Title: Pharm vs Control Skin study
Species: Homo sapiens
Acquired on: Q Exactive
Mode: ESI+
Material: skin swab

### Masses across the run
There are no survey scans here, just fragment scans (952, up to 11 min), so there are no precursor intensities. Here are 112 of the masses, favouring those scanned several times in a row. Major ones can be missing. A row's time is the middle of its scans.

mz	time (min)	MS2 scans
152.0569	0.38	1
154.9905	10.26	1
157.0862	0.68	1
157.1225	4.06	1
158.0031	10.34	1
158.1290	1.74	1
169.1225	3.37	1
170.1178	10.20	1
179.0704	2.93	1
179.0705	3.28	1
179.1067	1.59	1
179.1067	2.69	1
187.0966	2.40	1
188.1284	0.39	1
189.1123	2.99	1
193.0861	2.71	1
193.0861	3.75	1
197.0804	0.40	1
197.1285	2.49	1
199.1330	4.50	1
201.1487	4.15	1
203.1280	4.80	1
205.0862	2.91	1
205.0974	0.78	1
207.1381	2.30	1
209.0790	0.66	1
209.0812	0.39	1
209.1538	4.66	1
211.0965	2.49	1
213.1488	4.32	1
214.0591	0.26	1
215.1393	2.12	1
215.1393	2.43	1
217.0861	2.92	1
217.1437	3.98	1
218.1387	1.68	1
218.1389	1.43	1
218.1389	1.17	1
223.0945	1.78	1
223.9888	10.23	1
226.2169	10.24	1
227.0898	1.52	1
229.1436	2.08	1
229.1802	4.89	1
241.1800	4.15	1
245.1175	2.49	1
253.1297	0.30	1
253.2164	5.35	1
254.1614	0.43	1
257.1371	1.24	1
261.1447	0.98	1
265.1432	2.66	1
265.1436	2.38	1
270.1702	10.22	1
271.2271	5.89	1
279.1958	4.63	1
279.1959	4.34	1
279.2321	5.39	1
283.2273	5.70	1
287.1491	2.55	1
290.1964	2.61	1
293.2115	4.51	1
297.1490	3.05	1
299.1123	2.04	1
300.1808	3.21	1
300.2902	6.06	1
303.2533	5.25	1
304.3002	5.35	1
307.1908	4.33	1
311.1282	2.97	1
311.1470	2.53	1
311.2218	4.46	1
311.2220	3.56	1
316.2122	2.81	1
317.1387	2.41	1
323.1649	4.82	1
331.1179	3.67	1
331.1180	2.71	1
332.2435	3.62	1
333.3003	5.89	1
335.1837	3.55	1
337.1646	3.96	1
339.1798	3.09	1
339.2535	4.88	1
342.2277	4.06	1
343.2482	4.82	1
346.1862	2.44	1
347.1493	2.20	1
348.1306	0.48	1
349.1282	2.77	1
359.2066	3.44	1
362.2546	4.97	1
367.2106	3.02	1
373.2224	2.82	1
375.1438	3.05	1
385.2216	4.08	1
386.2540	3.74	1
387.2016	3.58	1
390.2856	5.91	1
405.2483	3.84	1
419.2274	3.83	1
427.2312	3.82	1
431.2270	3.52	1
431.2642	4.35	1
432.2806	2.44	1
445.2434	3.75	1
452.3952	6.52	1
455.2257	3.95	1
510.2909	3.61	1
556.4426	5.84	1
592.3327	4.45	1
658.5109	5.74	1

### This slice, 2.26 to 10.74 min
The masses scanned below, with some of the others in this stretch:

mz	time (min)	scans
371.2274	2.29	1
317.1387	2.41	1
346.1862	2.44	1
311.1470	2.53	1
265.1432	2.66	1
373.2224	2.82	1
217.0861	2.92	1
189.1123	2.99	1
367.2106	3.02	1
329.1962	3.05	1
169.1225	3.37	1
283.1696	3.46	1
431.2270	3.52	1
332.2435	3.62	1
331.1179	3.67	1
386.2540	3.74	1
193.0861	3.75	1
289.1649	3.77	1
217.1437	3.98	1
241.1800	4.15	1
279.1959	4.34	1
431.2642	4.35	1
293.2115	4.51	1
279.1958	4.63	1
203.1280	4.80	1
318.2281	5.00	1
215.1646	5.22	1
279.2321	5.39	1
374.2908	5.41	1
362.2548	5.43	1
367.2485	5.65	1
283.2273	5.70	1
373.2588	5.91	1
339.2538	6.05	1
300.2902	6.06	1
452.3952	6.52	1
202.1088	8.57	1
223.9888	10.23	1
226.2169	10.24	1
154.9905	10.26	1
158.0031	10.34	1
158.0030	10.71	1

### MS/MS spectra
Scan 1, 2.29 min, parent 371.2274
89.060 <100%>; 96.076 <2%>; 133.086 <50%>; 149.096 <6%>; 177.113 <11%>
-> Likely Octaethylene glycol, OCCOCCOCCOCCOCCOCCOCCOCCO (C16H34O9, [M+H]+). Class: Organooxygen compounds.
Chance of each structure for C16H34O9 [M+H]+:
  0.72 Octaethylene glycol, OCCOCCOCCOCCOCCOCCOCCOCCO
  0.28 something else
Peaks:
  m/z 89.060 C4H9O2+ from *CCOCCO
  m/z 133.086 C6H13O3+ from *CCOCCOCCO
  m/z 149.096 C10H13O+
  m/z 177.113 C8H17O4+ from *CCOCCOCCOCCO

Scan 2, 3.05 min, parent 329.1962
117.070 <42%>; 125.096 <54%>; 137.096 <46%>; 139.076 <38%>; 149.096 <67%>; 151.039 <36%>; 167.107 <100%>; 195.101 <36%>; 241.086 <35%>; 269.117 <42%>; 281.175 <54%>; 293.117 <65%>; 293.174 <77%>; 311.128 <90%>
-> C17H29O6+; most likely C17H28O6 as [M+H]+. No structure assigned.
Peaks:
  m/z 117.070 C9H9+
  m/z 137.096 C9H13O+
  m/z 139.076 C8H11O2+
  m/z 149.096 C10H13O+
  m/z 151.039 C8H7O3+
  m/z 167.107 C10H15O2+
  m/z 195.101 C11H15O3+
  m/z 281.175 C16H25O4+ (CH4O2 lost)
  m/z 293.174 C17H25O4+ (2 H2O lost)

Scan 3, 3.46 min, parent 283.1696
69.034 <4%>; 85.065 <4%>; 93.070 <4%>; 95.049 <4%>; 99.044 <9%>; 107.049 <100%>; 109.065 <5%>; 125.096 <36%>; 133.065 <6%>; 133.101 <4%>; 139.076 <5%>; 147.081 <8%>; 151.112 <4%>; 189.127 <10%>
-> Best ion formula, uncertain: C19H23O2+. Possibly formed in the source.
Peaks:
  m/z 69.034 C4H5O+
  m/z 85.065 C5H9O+
  m/z 93.070 C7H9+
  m/z 95.049 C6H7O+
  m/z 99.044 C5H7O2+
  m/z 107.049 C7H7O+
  m/z 109.065 C7H9O+
  m/z 133.065 C9H9O+
  m/z 139.076 C8H11O2+
  m/z 147.081 C10H11O+
  m/z 189.127 C13H17O+ (C6H6O lost)

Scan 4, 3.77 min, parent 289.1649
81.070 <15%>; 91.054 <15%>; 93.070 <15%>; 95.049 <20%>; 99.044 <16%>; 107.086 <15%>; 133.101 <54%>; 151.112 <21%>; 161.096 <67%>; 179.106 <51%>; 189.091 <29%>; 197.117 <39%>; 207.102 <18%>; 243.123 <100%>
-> Best ion formula, uncertain: C14H25O6+. The call may need more than this one scan.
Peaks:
  m/z 81.070 C6H9+
  m/z 91.054 C7H7+
  m/z 93.070 C7H9+
  m/z 95.049 C6H7O+
  m/z 99.044 C5H7O2+
  m/z 107.086 C8H11+
  m/z 133.101 C10H13+
  m/z 151.112 C10H15O+
  m/z 161.096 C11H13O+
  m/z 179.106 C11H15O2+
  m/z 189.091 C12H13O2+
  m/z 197.117 C11H17O3+ (C3H8O3 lost)
  m/z 207.102 C12H15O3+
  m/z 243.123 C12H19O5+ (C2H6O lost)

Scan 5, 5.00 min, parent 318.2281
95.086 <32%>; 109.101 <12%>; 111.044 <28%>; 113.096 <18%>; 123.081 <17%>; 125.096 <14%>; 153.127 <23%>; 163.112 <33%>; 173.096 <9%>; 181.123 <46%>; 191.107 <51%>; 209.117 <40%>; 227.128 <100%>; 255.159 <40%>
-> C16H32NO5+; most likely C16H28O5 as [M+NH4]+. No structure assigned. Much of the strong signal is not assigned to this ion.

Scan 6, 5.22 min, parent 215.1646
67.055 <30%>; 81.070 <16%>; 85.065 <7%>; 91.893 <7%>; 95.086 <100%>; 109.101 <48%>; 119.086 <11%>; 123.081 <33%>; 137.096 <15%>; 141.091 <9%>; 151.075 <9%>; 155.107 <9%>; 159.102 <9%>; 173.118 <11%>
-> C12H23O3+; most likely C12H22O3 as [M+H]+. No structure assigned.
Chance of each structure for C12H22O3 [M+H]+:
  0.08 propyl 9-oxononanoate, CCCOC(=O)CCCCCCCC=O
  0.05 propyl 8-oxononanoate, CCCOC(=O)CCCCCCC(C)=O
  0.87 something else
Peaks:
  m/z 67.055 C5H7+
  m/z 81.070 C6H9+
  m/z 85.065 C5H9O+
  m/z 95.086 C7H11+
  m/z 109.101 C8H13+
  m/z 119.086 C9H11+
  m/z 137.096 C9H13O+
  m/z 141.091 C8H13O2+ (C4H10O lost)
  m/z 155.107 C9H15O2+ (C3H8O lost)
  m/z 159.102 C8H15O3+ (C4H8 lost)
  m/z 173.118 C9H17O3+ (C3H6 lost)

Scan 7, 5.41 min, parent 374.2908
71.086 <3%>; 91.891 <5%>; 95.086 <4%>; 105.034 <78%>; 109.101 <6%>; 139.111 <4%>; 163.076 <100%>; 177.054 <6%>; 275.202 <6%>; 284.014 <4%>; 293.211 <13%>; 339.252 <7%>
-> Best ion formula, uncertain: C20H40NO5+. This scan alone may not settle the call.
Peaks:
  m/z 95.086 C7H11+
  m/z 105.034 C7H5O+
  m/z 109.101 C8H13+
  m/z 163.076 C10H11O2+
  m/z 293.211 C18H29O3+

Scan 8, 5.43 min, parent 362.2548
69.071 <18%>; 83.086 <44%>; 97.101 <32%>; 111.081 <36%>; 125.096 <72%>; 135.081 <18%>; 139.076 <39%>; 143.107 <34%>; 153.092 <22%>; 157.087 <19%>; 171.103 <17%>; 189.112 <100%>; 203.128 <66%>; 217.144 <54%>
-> C18H36NO6+; most likely C18H32O6 as [M+NH4]+. No structure assigned. Class: Fatty Acyls.
Peaks:
  m/z 69.071 C5H9+
  m/z 83.086 C6H11+
  m/z 97.101 C7H13+
  m/z 111.081 C7H11O+
  m/z 135.081 C9H11O+
  m/z 139.076 C8H11O2+
  m/z 143.107 C8H15O2+
  m/z 153.092 C9H13O2+
  m/z 157.087 C8H13O3+
  m/z 171.103 C9H15O3+
  m/z 189.112 C9H17O4+
  m/z 203.128 C10H19O4+
  m/z 217.144 C11H21O4+

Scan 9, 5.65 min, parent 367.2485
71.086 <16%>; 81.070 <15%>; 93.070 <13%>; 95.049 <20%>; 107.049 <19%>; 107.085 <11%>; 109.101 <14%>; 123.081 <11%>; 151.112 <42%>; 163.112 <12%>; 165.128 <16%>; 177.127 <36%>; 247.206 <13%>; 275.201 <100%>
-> C21H35O5+; most likely C21H34O5 as [M+H]+. No structure assigned.
Peaks:
  m/z 71.086 C5H11+
  m/z 81.070 C6H9+
  m/z 93.070 C7H9+
  m/z 95.049 C6H7O+
  m/z 107.049 C7H7O+
  m/z 107.085 C8H11+
  m/z 109.101 C8H13+
  m/z 151.112 C10H15O+
  m/z 163.112 C11H15O+
  m/z 165.128 C11H17O+
  m/z 177.127 C12H17O+
  m/z 247.206 C17H27O+
  m/z 275.201 C18H27O2+ (C3H8O3 lost)

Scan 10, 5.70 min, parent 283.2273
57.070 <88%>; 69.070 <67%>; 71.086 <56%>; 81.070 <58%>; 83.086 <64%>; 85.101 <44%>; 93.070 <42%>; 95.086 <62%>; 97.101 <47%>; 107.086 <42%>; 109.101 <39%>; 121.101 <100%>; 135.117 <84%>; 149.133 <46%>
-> Best ion formula, uncertain: C17H31O3+.
Peaks:
  m/z 57.070 C4H9+
  m/z 69.070 C5H9+
  m/z 71.086 C5H11+
  m/z 81.070 C6H9+
  m/z 83.086 C6H11+
  m/z 85.101 C6H13+
  m/z 93.070 C7H9+
  m/z 95.086 C7H11+
  m/z 97.101 C7H13+
  m/z 107.086 C8H11+
  m/z 109.101 C8H13+
  m/z 121.101 C9H13+
  m/z 135.117 C10H15+
  m/z 149.133 C11H17+

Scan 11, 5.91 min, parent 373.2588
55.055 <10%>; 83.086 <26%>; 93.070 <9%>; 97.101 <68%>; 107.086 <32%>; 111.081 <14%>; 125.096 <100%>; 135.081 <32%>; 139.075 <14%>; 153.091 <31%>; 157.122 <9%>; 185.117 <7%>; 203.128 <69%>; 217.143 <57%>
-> C20H37O6+; most likely C20H36O6 as [M+H]+. No structure assigned. Class: Fatty Acyls.
Peaks:
  m/z 55.055 C4H7+
  m/z 83.086 C6H11+
  m/z 93.070 C7H9+
  m/z 97.101 C7H13+
  m/z 107.086 C8H11+
  m/z 111.081 C7H11O+
  m/z 135.081 C9H11O+
  m/z 139.075 C8H11O2+
  m/z 153.091 C9H13O2+
  m/z 157.122 C9H17O2+
  m/z 185.117 C10H17O3+
  m/z 203.128 C10H19O4+
  m/z 217.143 C11H21O4+

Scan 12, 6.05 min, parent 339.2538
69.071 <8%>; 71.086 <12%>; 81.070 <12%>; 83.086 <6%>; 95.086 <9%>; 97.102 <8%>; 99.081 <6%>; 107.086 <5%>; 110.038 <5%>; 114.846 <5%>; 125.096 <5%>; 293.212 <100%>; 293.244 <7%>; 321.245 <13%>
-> A weak lead: FA 18:3;O2 ethyl ester, C20H34O4, [M+H]+.
Peaks:
  m/z 69.071 C5H9+
  m/z 71.086 C5H11+
  m/z 81.070 C6H9+
  m/z 83.086 C6H11+
  m/z 95.086 C7H11+
  m/z 97.102 C7H13+
  m/z 99.081 C6H11O+
  m/z 107.086 C8H11+
  m/z 293.212 C18H29O3+ (C2H6O lost)

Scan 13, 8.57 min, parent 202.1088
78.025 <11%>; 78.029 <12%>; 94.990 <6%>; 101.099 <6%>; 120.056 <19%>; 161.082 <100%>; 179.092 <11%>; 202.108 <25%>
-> Ion formula C10H12N5+; adduct and structure open. This scan alone may not settle the call.
Peaks:
  m/z 120.056 C6H6N3+ (C4H6N2 lost)
  m/z 161.082 C8H9N4+ (C2H3N lost)
  m/z 202.108 C10H12N5+ (precursor)

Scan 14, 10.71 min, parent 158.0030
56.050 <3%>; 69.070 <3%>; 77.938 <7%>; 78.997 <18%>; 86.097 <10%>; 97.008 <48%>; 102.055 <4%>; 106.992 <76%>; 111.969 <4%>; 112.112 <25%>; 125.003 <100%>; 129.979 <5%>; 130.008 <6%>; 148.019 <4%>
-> No annotation.

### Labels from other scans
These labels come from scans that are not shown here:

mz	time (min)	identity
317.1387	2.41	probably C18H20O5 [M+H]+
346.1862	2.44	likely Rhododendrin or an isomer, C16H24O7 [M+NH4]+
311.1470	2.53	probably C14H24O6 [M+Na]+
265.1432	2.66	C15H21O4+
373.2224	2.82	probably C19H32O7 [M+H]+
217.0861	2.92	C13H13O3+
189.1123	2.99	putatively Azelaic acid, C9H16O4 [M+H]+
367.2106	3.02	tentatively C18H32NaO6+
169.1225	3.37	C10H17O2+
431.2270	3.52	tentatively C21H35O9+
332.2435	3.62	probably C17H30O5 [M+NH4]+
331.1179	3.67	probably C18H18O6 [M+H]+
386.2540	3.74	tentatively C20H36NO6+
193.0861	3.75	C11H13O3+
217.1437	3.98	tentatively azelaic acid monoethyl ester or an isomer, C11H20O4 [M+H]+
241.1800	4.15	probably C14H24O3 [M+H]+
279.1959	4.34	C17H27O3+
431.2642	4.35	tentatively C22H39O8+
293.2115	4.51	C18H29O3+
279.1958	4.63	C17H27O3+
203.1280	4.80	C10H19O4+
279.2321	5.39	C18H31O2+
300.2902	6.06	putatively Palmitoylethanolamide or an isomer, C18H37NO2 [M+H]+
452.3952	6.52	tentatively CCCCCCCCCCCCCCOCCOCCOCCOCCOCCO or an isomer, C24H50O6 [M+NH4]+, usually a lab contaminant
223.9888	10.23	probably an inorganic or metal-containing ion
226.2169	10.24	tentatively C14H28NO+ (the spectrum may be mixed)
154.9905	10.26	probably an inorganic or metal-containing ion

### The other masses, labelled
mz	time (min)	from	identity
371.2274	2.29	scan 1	likely Octaethylene glycol, C16H34O9 [M+H]+, usually a lab contaminant
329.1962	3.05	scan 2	probably C17H28O6 [M+H]+
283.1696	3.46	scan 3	tentatively C19H23O2+
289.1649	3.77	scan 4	tentatively C14H25O6+
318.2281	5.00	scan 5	probably C16H28O5 [M+NH4]+ (the spectrum may be mixed)
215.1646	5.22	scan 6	probably C12H22O3 [M+H]+
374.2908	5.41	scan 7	tentatively C20H40NO5+
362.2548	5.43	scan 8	probably C18H32O6 [M+NH4]+
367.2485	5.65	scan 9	probably C21H34O5 [M+H]+
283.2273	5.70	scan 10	tentatively C17H31O3+
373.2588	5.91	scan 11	probably C20H36O6 [M+H]+
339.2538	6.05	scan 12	tentatively FA 18:3;O2 ethyl ester, C20H34O4 [M+H]+
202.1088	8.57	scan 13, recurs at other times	probably C10H12N5+ (perhaps background, or a peak's tail)
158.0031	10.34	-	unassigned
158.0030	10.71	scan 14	unassigned